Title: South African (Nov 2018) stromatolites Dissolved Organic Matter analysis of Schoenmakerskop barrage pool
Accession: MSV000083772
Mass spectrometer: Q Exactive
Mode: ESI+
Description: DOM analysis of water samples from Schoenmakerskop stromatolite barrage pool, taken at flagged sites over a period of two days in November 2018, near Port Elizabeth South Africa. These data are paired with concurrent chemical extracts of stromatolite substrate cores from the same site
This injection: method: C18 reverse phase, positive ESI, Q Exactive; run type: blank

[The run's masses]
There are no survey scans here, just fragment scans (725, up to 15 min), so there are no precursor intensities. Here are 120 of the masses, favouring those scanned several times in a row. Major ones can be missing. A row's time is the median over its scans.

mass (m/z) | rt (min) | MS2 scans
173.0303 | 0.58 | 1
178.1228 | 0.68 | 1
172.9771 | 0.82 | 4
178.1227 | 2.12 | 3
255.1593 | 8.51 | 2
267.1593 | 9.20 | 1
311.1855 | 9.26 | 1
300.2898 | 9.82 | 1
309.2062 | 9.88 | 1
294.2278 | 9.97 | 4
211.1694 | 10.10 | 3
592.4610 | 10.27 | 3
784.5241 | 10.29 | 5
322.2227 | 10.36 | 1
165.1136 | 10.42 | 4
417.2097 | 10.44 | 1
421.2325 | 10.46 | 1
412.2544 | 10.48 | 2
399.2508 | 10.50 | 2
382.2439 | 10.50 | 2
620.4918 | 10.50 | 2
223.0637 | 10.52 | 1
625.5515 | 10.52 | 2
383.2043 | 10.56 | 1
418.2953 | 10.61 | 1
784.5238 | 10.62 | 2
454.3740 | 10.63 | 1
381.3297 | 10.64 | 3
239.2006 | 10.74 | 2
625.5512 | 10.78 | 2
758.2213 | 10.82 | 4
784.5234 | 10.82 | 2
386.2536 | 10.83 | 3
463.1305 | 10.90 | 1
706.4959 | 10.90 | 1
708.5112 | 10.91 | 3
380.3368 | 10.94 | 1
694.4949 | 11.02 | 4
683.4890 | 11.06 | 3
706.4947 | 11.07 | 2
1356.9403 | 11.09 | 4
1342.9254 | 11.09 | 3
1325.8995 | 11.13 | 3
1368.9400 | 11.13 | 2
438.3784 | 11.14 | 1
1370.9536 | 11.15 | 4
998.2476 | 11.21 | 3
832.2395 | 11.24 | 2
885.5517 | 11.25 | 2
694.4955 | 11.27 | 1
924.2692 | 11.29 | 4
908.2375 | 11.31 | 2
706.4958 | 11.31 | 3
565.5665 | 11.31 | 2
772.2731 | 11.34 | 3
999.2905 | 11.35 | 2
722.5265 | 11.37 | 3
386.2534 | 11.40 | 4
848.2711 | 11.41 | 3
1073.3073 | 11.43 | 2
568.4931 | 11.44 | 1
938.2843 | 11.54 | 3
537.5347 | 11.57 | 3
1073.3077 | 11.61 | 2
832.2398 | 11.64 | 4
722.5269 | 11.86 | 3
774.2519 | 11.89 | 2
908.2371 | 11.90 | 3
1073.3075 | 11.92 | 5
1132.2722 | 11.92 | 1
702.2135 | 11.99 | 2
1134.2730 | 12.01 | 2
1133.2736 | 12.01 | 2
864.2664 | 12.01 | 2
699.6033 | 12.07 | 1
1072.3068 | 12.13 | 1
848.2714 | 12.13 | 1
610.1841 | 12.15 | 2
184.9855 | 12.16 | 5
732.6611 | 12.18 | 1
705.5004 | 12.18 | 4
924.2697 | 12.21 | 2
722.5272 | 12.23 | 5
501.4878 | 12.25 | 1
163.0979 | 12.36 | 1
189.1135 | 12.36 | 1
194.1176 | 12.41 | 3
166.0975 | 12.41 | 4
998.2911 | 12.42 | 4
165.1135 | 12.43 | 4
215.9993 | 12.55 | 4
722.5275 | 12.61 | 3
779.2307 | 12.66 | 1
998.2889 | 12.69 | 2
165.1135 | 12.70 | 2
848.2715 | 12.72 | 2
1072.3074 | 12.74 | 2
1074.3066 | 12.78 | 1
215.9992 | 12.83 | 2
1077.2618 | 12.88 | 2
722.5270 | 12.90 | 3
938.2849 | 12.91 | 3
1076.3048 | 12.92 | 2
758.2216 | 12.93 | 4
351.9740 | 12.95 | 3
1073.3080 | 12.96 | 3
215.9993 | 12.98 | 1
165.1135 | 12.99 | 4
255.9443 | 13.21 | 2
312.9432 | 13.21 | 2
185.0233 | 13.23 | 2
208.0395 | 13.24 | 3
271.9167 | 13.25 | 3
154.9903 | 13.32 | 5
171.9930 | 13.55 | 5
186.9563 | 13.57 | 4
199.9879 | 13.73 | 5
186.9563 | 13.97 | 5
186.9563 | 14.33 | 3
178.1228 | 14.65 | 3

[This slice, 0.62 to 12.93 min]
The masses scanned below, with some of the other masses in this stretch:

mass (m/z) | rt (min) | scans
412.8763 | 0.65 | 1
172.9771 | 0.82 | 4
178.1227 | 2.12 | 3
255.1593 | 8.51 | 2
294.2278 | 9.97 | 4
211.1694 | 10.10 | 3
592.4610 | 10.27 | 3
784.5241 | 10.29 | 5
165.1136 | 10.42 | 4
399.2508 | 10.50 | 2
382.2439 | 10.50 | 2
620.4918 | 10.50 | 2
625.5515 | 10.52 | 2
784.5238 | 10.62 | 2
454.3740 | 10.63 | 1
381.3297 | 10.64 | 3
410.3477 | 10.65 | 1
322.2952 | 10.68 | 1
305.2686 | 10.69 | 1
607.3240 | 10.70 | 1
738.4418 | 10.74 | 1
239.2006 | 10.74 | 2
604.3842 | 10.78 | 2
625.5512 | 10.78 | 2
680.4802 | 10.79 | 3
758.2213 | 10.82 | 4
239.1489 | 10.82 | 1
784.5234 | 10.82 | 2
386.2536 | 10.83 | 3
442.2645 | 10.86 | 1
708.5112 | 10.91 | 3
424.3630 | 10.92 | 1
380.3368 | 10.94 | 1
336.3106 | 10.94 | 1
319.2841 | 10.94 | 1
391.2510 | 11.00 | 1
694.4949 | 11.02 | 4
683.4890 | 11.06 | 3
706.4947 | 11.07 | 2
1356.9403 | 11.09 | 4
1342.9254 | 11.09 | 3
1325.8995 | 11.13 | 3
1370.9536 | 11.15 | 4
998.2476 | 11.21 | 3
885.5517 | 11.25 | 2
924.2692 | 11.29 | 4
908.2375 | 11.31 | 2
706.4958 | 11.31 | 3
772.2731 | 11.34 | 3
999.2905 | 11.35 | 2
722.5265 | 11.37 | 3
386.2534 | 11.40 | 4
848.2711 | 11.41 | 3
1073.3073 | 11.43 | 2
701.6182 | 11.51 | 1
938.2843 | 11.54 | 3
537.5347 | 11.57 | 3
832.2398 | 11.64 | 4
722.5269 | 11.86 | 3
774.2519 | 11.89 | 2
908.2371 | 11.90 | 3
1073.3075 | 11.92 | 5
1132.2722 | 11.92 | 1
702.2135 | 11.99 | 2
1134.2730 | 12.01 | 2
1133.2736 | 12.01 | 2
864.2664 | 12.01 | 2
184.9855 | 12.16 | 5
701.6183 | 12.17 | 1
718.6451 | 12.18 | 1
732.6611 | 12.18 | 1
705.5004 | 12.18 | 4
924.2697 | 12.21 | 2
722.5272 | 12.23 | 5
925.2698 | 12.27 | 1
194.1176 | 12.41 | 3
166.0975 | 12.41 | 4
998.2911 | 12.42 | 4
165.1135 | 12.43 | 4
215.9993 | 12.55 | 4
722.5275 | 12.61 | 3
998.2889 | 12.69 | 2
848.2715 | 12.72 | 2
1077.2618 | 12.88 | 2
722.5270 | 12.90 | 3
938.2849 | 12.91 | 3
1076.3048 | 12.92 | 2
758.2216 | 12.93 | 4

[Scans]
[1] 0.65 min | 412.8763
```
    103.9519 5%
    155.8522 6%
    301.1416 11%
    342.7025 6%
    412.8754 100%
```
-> Reads as inorganic or metal-containing ion. (p = 0.65)

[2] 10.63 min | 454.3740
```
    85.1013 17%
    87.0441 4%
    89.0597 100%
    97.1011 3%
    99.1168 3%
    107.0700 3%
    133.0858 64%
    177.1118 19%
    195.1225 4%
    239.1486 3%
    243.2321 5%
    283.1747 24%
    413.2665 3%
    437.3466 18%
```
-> Tentatively CCCCCCCCCCCOCCOCCOCCOCCOCCOCCO or a related isomer (C23H48O7, [M+NH4]+). (p = 0.66).
Peaks:
- 85.1013 = C6H13+
- 87.0441 = C4H7O2+
- 89.0597 = C4H9O2+
- 133.0858 = C6H13O3+
- 177.1118 = C8H17O4+
- 243.2321 = C15H31O2+
- 283.1747 = C12H27O7+
- 437.3466 = C23H49O7+ loss of NH3

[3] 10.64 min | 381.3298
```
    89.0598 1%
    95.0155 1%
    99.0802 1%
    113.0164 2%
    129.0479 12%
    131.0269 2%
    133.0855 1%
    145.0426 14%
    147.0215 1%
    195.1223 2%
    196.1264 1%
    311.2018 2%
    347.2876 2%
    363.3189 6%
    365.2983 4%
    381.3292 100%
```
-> Mass differences fit H2O to 363.3189. Formula: undetermined. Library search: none.

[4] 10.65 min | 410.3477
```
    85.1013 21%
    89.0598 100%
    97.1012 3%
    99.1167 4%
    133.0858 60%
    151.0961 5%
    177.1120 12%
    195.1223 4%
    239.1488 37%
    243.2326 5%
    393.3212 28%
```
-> Tentatively 2-[2-[2-[2-(2-undecoxyethoxy)ethoxy]ethoxy]ethoxy]ethanol, CCCCCCCCCCCOCCOCCOCCOCCOCCO or a related isomer (C21H44O6, [M+NH4]+). (p = 0.66).
Peaks:
- 85.1013 = C6H13+
- 151.0961 = C6H15O4+
- 195.1223 = C8H19O5+
- 239.1488 = C10H23O6+
- 393.3212 = C21H45O6+ loss of NH3

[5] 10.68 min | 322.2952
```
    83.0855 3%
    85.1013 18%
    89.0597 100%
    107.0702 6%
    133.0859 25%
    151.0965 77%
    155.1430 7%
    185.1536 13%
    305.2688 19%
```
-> Tentatively 2-[2-(2-undecoxyethoxy)ethoxy]ethanol, CCCCCCCCCCCOCCOCCOCCO or a related isomer (C17H36O4, [M+NH4]+). (p = 0.69).
Peaks:
- 85.1013 = C6H13+
- 107.0702 = C4H11O3+
- 151.0965 = C6H15O4+
- 155.1430 = C10H19O+
- 305.2688 = C17H37O4+ loss of NH3

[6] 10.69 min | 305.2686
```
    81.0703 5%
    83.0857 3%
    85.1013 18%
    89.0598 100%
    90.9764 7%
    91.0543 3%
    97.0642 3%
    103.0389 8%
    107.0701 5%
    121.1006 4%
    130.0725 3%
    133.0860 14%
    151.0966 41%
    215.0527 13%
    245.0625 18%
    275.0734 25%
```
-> Elutes with scan 5, and the two masses fit one molecule, C17H36O4, as [M+NH4]+ there and [M+H]+ here. Tentatively 2-[2-(2-undecoxyethoxy)ethoxy]ethanol, CCCCCCCCCCCOCCOCCOCCO or a related isomer (C17H36O4, [M+H]+). (p = 0.68).
Peaks:
- 81.0703 = C6H9+
- 85.1013 = C6H13+
- 103.0389 = C4H7O3+
- 107.0701 = C4H11O3+
- 151.0966 = C6H15O4+

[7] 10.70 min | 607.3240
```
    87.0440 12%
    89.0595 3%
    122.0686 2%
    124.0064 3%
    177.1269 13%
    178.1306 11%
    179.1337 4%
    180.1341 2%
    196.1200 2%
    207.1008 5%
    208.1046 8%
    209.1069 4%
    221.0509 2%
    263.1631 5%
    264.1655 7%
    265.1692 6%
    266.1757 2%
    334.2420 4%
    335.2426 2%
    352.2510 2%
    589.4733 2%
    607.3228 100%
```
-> Best ion formula, uncertain: C34H48NaO8+. This ion alone may not settle the call.

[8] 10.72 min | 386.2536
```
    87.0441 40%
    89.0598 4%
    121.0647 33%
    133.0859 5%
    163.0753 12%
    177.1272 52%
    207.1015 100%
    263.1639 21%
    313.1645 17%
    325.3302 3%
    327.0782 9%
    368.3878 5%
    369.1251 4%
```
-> [M+NH4]+ of C20H32O6, probably Cc1cc(CCC(=O)OCCOCCOCCO)cc(C(C)(C)C)c1O. (p = 0.80). Class: Benzene and substituted derivatives.
Chance of each structure for C20H32O6 [M+NH4]+:
- 0.80 Cc1cc(CCC(=O)OCCOCCOCCO)cc(C(C)(C)C)c1O
- 0.20 something else
Peaks:
- 87.0441 = C4H7O2+
- 89.0598 = C4H9O2+ from *CCOCCO
- 121.0647 = C8H9O+
- 133.0859 = C6H13O3+ from *CCOCCOCCO
- 163.0753 = C10H11O2+
- 177.1272 = C12H17O+ from *Cc1cc(C)c(O)c(C(C)(C)C)c1
- 207.1015 = C12H15O3+
- 313.1645 = C16H25O6+ from *c1cc(CCC(=O)OCCOCCOCCO)cc(C)c1O

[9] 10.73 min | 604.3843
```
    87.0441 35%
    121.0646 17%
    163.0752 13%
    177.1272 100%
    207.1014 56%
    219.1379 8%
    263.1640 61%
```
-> [M+NH4]+ of C34H50O8, probably Cc1cc(CCC(=O)OCCOCCOCCOC(=O)CCc2cc(C)c(O)c(C(C)(C)C)c2)cc(C(C)(C)C)c1O. (p = 0.85). Class: Benzene and substituted derivatives.
Chance of each structure for C34H50O8 [M+NH4]+:
- 0.85 Cc1cc(CCC(=O)OCCOCCOCCOC(=O)CCc2cc(C)c(O)c(C(C)(C)C)c2)cc(C(C)(C)C)c1O
- 0.15 something else
Peaks:
- 87.0441 = C4H7O2+
- 121.0646 = C8H9O+
- 163.0752 = C10H11O2+
- 177.1272 = C12H17O+ from *Cc1cc(C)c(O)c(C(C)(C)C)c1
- 207.1014 = C12H15O3+
- 219.1379 = C14H19O2+ from *C(=O)CCc1cc(C)c(O)c(C(C)(C)C)c1
- 263.1640 = C16H23O3+ from *CCOC(=O)CCc1cc(C)c(O)c(C(C)(C)C)c1

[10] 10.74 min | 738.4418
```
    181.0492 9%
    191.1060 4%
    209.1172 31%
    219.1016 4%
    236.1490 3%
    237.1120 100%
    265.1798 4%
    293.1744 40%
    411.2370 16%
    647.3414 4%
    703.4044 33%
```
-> Mass differences fit H2O + NH3 to 703.4044. Candidate ion formulas, none certain: C39H64NO12+, score 0.57. Assuming C39H64NO12+: fragment formulas: 703.4044 C39H59O11+, 411.2370 C22H35O7+, 293.1744 C17H25O4+, 265.1798 C16H25O3+, 237.1120 C13H17O4+, 219.1016 C13H15O3+, 209.1172 C12H17O3+, 191.1060 C12H15O2+, 181.0492 C9H9O4+. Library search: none.

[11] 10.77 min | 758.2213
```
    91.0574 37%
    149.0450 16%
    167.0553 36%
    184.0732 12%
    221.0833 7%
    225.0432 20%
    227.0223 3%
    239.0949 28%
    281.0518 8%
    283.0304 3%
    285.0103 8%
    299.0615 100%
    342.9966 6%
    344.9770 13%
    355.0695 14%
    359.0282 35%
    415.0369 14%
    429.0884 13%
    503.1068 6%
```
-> Reads as siloxane background ion. (p = 0.95)

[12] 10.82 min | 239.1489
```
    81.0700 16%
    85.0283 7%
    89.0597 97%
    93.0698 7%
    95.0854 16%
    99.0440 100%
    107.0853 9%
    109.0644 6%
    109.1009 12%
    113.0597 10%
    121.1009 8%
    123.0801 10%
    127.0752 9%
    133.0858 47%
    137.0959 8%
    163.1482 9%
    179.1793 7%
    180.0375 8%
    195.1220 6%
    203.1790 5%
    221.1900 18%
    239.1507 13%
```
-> Tentatively pentaethylene glycol, OCCOCCOCCOCCOCCO or a related isomer (C10H22O6, [M+H]+). (p = 0.58).
Chance of each structure for C10H22O6 [M+H]+:
- 0.45 pentaethylene glycol, OCCOCCOCCOCCOCCO
- 0.55 something else
Peaks:
- 81.0700 = C6H9+
- 85.0283 = C4H5O2+
- 89.0597 = C4H9O2+
- 93.0698 = C7H9+
- 95.0854 = C7H11+
- 99.0440 = C5H7O2+
- 107.0853 = C8H11+
- 109.0644 = C7H9O+
- 109.1009 = C8H13+
- 113.0597 = C6H9O2+
- 121.1009 = C9H13+
- 123.0801 = C8H11O+
- 127.0752 = C7H11O2+
- 133.0858 = C6H13O3+
- 137.0959 = C9H13O+
- 195.1220 = C8H19O5+ loss of C2H4O
- 239.1507 = C10H23O6+ precursor

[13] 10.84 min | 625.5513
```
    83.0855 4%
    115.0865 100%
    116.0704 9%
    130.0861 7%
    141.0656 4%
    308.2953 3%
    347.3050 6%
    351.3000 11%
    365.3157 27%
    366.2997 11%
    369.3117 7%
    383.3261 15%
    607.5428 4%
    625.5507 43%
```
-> Likely formula C37H72N2O5 ([M+H]+, ion C37H73N2O5+). (p = 1.00).
Chance of each structure for C37H72N2O5 [M+H]+:
- 0.14 Ornithine-containing lipid, CC(C)CCCCCCCCCCCC(=O)OC(CCCCCCCCCCCC(C)C)CC(=O)NC(CCCN)C(=O)O
- 0.04 CCCCCCCCCCCCCCCC(=O)OC(CCCCCCCC)CCCCCCC(=O)NC(CCCN)C(=O)O
- 0.82 something else
Peaks:
- 115.0865 = C5H11N2O+
- 116.0704 = C5H10NO2+
- 130.0861 = C6H12NO2+
- 141.0656 = C6H9N2O2+
- 351.3000 = C21H39N2O2+
- 365.3157 = C22H41N2O2+
- 366.2997 = C22H40NO3+
- 369.3117 = C21H41N2O3+
- 383.3261 = C22H43N2O3+
- 625.5507 = C37H73N2O5+ precursor

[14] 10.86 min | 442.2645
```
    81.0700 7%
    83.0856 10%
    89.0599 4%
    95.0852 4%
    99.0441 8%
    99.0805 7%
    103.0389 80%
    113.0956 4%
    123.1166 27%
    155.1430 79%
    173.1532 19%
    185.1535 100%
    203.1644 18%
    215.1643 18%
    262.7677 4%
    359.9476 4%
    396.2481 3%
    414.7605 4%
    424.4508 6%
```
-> Likely formula C19H36O10 ([M+NH4]+, ion C19H40NO10+). (p = 0.86).
Peaks:
- 81.0700 = C6H9+
- 83.0856 = C6H11+
- 99.0441 = C5H7O2+
- 99.0805 = C6H11O+
- 103.0389 = C4H7O3+
- 113.0956 = C7H13O+
- 123.1166 = C9H15+
- 155.1430 = C10H19O+
- 173.1532 = C10H21O2+
- 185.1535 = C11H21O2+
- 203.1644 = C11H23O3+
- 215.1643 = C12H23O3+

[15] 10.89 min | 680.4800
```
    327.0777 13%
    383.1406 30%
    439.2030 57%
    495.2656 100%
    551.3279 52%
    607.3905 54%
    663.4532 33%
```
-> [M+NH4]+ of C42H63O4P, probably Tris(2,4-di-tert-butylphenyl)phosphate, CC(C)(C)c1ccc(OP(=O)(Oc2ccc(C(C)(C)C)cc2C(C)(C)C)Oc2ccc(C(C)(C)C)cc2C(C)(C)C)c(C(C)(C)C)c1. (p = 0.84). Class: Organic phosphoric acids and derivatives.
Chance of each structure for C42H63O4P [M+NH4]+:
- 0.84 Tris(2,4-di-tert-butylphenyl)phosphate, CC(C)(C)c1ccc(OP(=O)(Oc2ccc(C(C)(C)C)cc2C(C)(C)C)Oc2ccc(C(C)(C)C)cc2C(C)(C)C)c(C(C)(C)C)c1
- 0.16 something else
Peaks:
- 327.0777 = C18H16O4P+
- 383.1406 = C22H24O4P+
- 439.2030 = C26H32O4P+
- 495.2656 = C30H40O4P+
- 551.3279 = C34H48O4P+
- 607.3905 = C38H56O4P+ loss of C4H11N
- 663.4532 = C42H64O4P+ loss of NH3

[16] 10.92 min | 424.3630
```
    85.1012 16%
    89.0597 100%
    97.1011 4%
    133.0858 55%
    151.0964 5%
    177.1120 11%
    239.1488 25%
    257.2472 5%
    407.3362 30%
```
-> Tentatively Laureth-5, CCCCCCCCCCCCOCCOCCOCCOCCOCCO or a related isomer (C22H46O6, [M+NH4]+). (p = 0.54).
Peaks:
- 85.1012 = C6H13+
- 151.0964 = C6H15O4+
- 239.1488 = C10H23O6+
- 407.3362 = C22H47O6+ loss of NH3

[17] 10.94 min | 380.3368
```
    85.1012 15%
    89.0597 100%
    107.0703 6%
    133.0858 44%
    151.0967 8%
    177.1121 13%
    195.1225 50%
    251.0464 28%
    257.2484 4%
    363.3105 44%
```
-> Likely 3,6,9,12-Tetraoxatetracosan-1-ol, CCCCCCCCCCCCOCCOCCOCCOCCO or a close isomer (C20H42O5, [M+NH4]+). (p = 0.82). Class: Organooxygen compounds.
Peaks:
- 85.1012 = C6H13+
- 107.0703 = C4H11O3+
- 151.0967 = C6H15O4+
- 195.1225 = C8H19O5+
- 363.3105 = C20H43O5+ loss of NH3

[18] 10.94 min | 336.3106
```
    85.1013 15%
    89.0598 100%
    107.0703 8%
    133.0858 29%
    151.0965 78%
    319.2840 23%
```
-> Likely Triethylene Glycol Monododecyl Ether, CCCCCCCCCCCCOCCOCCOCCO or a close isomer (C18H38O4, [M+NH4]+). (p = 0.72).
Peaks:
- 85.1013 = C6H13+
- 107.0703 = C4H11O3+
- 151.0965 = C6H15O4+
- 319.2840 = C18H39O4+ loss of NH3

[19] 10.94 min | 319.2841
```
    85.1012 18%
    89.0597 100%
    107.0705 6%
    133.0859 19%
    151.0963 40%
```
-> Comes out with scan 18, and together they fit one molecule, C18H38O4, as [M+NH4]+ there and [M+H]+ here. Putatively Triethylene Glycol Monododecyl Ether (C18H38O4, [M+H]+): CCCCCCCCCCCCOCCOCCOCCO Chain, branch and double-bond positions are not determined.
Peaks:
- 85.1012 = C6H13+
- 107.0705 = C4H11O3+
- 151.0963 = C6H15O4+

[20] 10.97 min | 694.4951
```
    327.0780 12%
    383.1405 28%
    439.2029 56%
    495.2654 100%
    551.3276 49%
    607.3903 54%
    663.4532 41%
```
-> Mass differences fit CH5N to 663.4532. Candidate ion formulas, none certain: C43H69NO4P+, score 0.08. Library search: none.

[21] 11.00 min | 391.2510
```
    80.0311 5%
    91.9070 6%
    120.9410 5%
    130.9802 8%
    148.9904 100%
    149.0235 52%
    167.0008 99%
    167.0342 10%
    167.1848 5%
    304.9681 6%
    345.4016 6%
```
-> Likely formula C20H38O5S ([M+H]+, ion C20H39O5S+). This scan alone may not settle the call. (p = 0.82).
Chance of each structure for C20H38O5S [M+H]+:
- 0.10 CCCCC(CC)COC(=O)CS(=O)CC(=O)OCC(CC)CCCC (in silico)
- 0.03 bis(2-ethylhexyl) 2-hydroxysulfanylbutanedioate, CCCCC(CC)COC(=O)CC(SO)C(=O)OCC(CC)CCCC
- 0.87 something else
Peaks:
- 130.9802 = C4H3O3S+
- 148.9904 = C4H5O4S+
- 167.0008 = C4H7O5S+

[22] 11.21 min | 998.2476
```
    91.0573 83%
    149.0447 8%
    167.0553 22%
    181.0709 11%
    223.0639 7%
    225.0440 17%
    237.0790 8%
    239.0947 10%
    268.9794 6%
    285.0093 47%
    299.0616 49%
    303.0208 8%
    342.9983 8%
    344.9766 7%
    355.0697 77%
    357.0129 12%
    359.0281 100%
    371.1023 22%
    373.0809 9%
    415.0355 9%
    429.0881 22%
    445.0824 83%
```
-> Reads as siloxane background ion. (p = 0.95)

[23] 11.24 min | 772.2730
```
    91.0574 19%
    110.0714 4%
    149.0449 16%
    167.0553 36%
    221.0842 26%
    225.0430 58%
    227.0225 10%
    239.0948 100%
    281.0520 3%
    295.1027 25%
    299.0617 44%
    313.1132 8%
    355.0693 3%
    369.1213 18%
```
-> Reads as siloxane background ion. (p = 0.95)

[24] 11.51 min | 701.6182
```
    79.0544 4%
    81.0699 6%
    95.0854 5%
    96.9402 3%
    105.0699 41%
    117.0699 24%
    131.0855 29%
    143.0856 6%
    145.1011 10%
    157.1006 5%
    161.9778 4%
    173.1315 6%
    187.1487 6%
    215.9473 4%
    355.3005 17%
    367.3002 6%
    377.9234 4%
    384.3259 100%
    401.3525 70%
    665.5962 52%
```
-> Tentatively CCCCCCC(O)CCCCCCCCCCC(=O)NCc1cccc(CNC(=O)CCCCCCCCCCC(O)CCCCCC)c1 or a related isomer (C44H80N2O4, [M+H]+). (p = 0.53). Class: Fatty Acyls.
Peaks:
- 79.0544 = C6H7+
- 81.0699 = C6H9+
- 95.0854 = C7H11+
- 105.0699 = C8H9+
- 117.0699 = C9H9+
- 131.0855 = C10H11+
- 143.0856 = C11H11+
- 145.1011 = C11H13+
- 157.1006 = C12H13+
- 173.1315 = C13H17+
- 187.1487 = C14H19+
- 355.3005 = C25H39O+
- 367.3002 = C26H39O+
- 384.3259 = C26H42NO+
- 401.3525 = C26H45N2O+
- 665.5962 = C44H77N2O2+ loss of 2 H2O

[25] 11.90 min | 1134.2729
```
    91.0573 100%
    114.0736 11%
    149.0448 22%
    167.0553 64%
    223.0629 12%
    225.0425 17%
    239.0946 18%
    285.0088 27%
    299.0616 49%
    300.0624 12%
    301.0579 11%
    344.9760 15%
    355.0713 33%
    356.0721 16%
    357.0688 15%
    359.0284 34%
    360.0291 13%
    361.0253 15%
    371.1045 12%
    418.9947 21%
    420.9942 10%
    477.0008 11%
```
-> Reads as siloxane background ion. (p = 0.95)

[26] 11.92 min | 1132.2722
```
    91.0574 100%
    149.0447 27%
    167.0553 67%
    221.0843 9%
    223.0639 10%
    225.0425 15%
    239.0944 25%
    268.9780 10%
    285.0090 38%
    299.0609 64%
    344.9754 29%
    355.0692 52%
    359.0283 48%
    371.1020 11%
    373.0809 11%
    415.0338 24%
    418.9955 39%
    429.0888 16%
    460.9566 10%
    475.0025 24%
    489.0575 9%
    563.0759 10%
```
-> Reads as siloxane background ion. (p = 0.95)

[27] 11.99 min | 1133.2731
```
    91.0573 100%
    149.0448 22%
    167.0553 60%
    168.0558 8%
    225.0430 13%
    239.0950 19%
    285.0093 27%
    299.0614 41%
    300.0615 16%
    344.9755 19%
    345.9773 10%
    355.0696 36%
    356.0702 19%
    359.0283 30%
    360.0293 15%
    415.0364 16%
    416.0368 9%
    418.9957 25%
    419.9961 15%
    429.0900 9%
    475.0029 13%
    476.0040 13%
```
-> Reads as siloxane background ion. (p = 0.95)

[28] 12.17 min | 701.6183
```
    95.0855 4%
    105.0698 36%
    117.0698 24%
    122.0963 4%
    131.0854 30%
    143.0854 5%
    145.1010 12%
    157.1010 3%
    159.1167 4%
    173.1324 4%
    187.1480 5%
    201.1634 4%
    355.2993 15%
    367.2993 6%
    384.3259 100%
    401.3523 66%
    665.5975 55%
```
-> Tentatively CCCCCCC(O)CCCCCCCCCCC(=O)NCc1cccc(CNC(=O)CCCCCCCCCCC(O)CCCCCC)c1 or a related isomer (C44H80N2O4, [M+H]+). (p = 0.53).
Peaks:
- 105.0698 = C8H9+
- 117.0698 = C9H9+
- 122.0963 = C8H12N+
- 131.0854 = C10H11+
- 143.0854 = C11H11+
- 145.1010 = C11H13+
- 159.1167 = C12H15+
- 173.1324 = C13H17+
- 187.1480 = C14H19+
- 355.2993 = C25H39O+
- 367.2993 = C26H39O+
- 384.3259 = C26H42NO+
- 401.3523 = C26H45N2O+
- 665.5975 = C44H77N2O2+ loss of 2 H2O

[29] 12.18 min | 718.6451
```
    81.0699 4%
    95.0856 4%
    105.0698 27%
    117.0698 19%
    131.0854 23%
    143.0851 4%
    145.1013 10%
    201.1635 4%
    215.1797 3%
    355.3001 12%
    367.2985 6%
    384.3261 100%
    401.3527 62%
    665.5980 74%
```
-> Comes out with scan 28, and the two masses fit one molecule, C44H80N2O4, as [M+H]+ there and [M+NH4]+ here. From this scan alone: Candidate ion formulas, none certain: C44H84N3O4+, score 0.25. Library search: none.

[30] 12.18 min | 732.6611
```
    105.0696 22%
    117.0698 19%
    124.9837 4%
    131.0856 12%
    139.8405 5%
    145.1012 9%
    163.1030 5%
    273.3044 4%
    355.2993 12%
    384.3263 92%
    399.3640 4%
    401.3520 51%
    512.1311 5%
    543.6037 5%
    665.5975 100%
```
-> Candidate ion formulas, none certain: C43H91NO5P+, score 0.22; C45H86N3O4+, score 0.20. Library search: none.

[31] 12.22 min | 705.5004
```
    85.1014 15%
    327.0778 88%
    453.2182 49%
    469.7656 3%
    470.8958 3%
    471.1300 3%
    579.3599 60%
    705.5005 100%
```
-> Best ion formula, uncertain: C45H70O4P+. (p = 0.67).
Chance of each structure for C45H69O4P [M+H]+:
- 0.09 tris(2-nonylphenyl) phosphate, CCCCCCCCCc1ccccc1OP(=O)(Oc1ccccc1CCCCCCCCC)Oc1ccccc1CCCCCCCCC
- 0.07 tris[2-(7-methyloctyl)phenyl] phosphate, CC(C)CCCCCCc1ccccc1OP(=O)(Oc1ccccc1CCCCCCC(C)C)Oc1ccccc1CCCCCCC(C)C
- 0.07 tris(4-nonylphenyl) phosphate, CCCCCCCCCc1ccc(OP(=O)(Oc2ccc(CCCCCCCCC)cc2)Oc2ccc(CCCCCCCCC)cc2)cc1
- 0.04 CCCCCCC(C)(C)c1ccc(OP(=O)(Oc2ccc(C(C)(C)CCCCCC)cc2)Oc2ccc(C(C)(C)CCCCCC)cc2)cc1 (in silico)
- 0.73 something else
Peaks:
- 85.1014 = C6H13+
- 327.0778 = C18H16O4P+
- 453.2182 = C27H34O4P+
- 579.3599 = C36H52O4P+
- 705.5005 = C45H70O4P+ precursor

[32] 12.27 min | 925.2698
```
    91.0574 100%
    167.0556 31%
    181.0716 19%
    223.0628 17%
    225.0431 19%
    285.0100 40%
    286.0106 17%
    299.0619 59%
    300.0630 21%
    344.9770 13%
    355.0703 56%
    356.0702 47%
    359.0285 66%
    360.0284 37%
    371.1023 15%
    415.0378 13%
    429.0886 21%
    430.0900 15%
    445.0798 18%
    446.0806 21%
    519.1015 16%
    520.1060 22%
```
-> Reads as siloxane background ion. (p = 0.95)

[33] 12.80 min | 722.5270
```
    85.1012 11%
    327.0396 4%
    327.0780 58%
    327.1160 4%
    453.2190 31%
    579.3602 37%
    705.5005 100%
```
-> Best ion formula, uncertain: C45H73NO4P+. (p = 0.51).
Chance of each structure for C45H69O4P [M+NH4]+:
- 0.20 tris(4-nonylphenyl) phosphate, CCCCCCCCCc1ccc(OP(=O)(Oc2ccc(CCCCCCCCC)cc2)Oc2ccc(CCCCCCCCC)cc2)cc1
- 0.05 tris(2-nonylphenyl) phosphate, CCCCCCCCCc1ccccc1OP(=O)(Oc1ccccc1CCCCCCCCC)Oc1ccccc1CCCCCCCCC
- 0.03 (3-nonylphenyl) bis(4-nonylphenyl) phosphate, CCCCCCCCCc1ccc(OP(=O)(Oc2ccc(CCCCCCCCC)cc2)Oc2cccc(CCCCCCCCC)c2)cc1
- 0.03 CC(C)CCCCCCc1ccc(OP(=O)(Oc2ccc(CCCCCCC(C)C)cc2)Oc2ccc(CCCCCCC(C)C)cc2)cc1 (in silico)
- 0.69 something else
Peaks:
- 85.1012 = C6H13+
- 327.0780 = C18H16O4P+
- 453.2190 = C27H34O4P+
- 579.3602 = C36H52O4P+
- 705.5005 = C45H70O4P+ loss of NH3

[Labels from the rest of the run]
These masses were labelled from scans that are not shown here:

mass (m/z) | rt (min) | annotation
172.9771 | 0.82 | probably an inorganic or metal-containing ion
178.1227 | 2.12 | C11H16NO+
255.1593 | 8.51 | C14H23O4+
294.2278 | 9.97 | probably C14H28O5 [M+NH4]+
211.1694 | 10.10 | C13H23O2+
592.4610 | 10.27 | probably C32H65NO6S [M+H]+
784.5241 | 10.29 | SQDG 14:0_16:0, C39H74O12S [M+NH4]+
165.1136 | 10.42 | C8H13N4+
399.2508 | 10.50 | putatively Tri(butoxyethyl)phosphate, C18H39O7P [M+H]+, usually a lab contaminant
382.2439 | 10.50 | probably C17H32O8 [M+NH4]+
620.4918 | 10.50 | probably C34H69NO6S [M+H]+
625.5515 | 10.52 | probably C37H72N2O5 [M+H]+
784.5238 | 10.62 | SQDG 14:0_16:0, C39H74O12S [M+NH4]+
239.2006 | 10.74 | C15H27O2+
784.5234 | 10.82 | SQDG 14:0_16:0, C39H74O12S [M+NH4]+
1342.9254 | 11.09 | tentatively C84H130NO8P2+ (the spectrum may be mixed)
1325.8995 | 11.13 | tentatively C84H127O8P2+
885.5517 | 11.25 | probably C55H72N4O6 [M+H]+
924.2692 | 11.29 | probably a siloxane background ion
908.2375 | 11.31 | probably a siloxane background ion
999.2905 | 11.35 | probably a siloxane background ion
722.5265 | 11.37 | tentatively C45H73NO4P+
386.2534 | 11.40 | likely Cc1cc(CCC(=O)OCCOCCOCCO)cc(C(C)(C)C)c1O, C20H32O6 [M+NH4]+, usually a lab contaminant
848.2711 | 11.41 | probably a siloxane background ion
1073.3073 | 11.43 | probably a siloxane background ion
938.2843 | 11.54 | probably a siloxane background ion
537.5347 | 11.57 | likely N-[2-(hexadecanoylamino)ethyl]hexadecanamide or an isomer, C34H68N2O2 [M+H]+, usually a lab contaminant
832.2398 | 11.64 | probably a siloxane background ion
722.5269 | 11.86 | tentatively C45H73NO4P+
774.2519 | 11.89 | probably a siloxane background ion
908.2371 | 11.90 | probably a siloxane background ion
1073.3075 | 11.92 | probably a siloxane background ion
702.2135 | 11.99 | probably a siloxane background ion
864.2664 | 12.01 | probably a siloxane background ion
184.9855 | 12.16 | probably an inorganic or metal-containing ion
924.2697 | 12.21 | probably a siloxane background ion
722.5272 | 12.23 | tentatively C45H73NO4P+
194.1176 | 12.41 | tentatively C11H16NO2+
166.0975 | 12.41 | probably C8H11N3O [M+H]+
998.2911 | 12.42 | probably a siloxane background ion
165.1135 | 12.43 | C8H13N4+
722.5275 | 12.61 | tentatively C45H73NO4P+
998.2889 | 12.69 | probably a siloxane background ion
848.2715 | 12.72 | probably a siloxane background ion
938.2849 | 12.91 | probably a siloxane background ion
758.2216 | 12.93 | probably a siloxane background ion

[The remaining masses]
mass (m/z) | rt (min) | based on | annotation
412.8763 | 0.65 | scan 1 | probably an inorganic or metal-containing ion
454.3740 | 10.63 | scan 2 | tentatively CCCCCCCCCCCOCCOCCOCCOCCOCCOCCO or an isomer, C23H48O7 [M+NH4]+, usually a lab contaminant
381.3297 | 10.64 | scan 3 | unlabelled
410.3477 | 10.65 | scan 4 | tentatively 2-[2-[2-[2-(2-undecoxyethoxy)ethoxy]ethoxy]ethoxy]ethanol or an isomer, C21H44O6 [M+NH4]+, usually a lab contaminant
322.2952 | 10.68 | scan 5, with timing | probably [M+NH4]+ of the molecule that gives 305.2686 (tentatively 2-[2-(2-undecoxyethoxy)ethoxy]ethanol or an isomer), usually a lab contaminant
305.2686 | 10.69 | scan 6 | tentatively 2-[2-(2-undecoxyethoxy)ethoxy]ethanol or an isomer, C17H36O4 [M+H]+, usually a lab contaminant
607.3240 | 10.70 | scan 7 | tentatively C34H48NaO8+
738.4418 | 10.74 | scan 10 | unlabelled
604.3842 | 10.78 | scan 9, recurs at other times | likely Cc1cc(CCC(=O)OCCOCCOCCOC(=O)CCc2cc(C)c(O)c(C(C)(C)C)c2)cc(C(C)(C)C)c1O, C34H50O8 [M+NH4]+, usually a lab contaminant (perhaps background, or a peak's tail)
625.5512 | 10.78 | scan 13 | probably C37H72N2O5 [M+H]+
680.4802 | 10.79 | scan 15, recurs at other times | likely Tris(2,4-di-tert-butylphenyl)phosphate, C42H63O4P [M+NH4]+, usually a lab contaminant (perhaps background, or a peak's tail)
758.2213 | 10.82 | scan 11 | probably a siloxane background ion
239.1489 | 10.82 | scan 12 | tentatively pentaethylene glycol or an isomer, C10H22O6 [M+H]+, usually a lab contaminant
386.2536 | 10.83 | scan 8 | likely Cc1cc(CCC(=O)OCCOCCOCCO)cc(C(C)(C)C)c1O, C20H32O6 [M+NH4]+, usually a lab contaminant
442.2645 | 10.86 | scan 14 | probably C19H36O10 [M+NH4]+
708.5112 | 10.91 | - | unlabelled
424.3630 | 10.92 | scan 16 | tentatively Laureth-5 or an isomer, C22H46O6 [M+NH4]+, usually a lab contaminant
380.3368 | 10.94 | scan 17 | likely 3,6,9,12-Tetraoxatetracosan-1-ol or an isomer, C20H42O5 [M+NH4]+, usually a lab contaminant
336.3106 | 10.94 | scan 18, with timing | probably [M+NH4]+ of the molecule that gives 319.2841 (putatively Triethylene Glycol Monododecyl Ether or an isomer), usually a lab contaminant
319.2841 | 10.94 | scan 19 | putatively Triethylene Glycol Monododecyl Ether or an isomer, C18H38O4 [M+H]+, usually a lab contaminant
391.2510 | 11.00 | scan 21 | probably C20H38O5S [M+H]+
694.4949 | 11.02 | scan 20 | unlabelled
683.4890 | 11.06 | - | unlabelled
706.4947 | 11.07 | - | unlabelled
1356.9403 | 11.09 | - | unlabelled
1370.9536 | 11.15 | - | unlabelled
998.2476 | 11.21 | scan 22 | probably a siloxane background ion
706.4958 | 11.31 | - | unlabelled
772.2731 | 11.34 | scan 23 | probably a siloxane background ion
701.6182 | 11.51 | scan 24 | tentatively CCCCCCC(O)CCCCCCCCCCC(=O)NCc1cccc(CNC(=O)CCCCCCCCCCC(O)CCCCCC)c1 or an isomer, C44H80N2O4 [M+H]+, usually a lab contaminant
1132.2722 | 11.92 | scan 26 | probably a siloxane background ion
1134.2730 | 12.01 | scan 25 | probably a siloxane background ion
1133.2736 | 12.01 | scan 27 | probably a siloxane background ion
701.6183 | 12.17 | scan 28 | tentatively CCCCCCC(O)CCCCCCCCCCC(=O)NCc1cccc(CNC(=O)CCCCCCCCCCC(O)CCCCCC)c1 or an isomer, C44H80N2O4 [M+H]+, usually a lab contaminant
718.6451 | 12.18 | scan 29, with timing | probably [M+NH4]+ of the molecule that gives 701.6183 (C44H80N2O4), usually a lab contaminant
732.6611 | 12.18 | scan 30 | unlabelled
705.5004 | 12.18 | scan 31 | tentatively C45H70O4P+
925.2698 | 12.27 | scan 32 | probably a siloxane background ion
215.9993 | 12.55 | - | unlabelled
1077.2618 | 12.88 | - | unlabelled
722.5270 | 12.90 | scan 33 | tentatively C45H73NO4P+
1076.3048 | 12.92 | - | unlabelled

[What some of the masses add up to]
- At 10.69 min, 2 masses probably come from one molecule, tentatively 2-[2-(2-undecoxyethoxy)ethoxy]ethanol or an isomer (C17H36O4), usually a lab contaminant: 305.2686 [M+H]+ and 322.2952 [M+NH4]+.
- At 10.94 min, 2 masses probably come from one molecule, putatively Triethylene Glycol Monododecyl Ether or an isomer (C18H38O4), usually a lab contaminant: 319.2841 [M+H]+ and 336.3106 [M+NH4]+.
- At 12.17 min, 2 masses probably come from one molecule, tentatively CCCCCCC(O)CCCCCCCCCCC(=O)NCc1cccc(CNC(=O)CCCCCCCCCCC(O)CCCCCC)c1 or an isomer (C44H80N2O4), usually a lab contaminant: 701.6183 [M+H]+ and 718.6451 [M+NH4]+.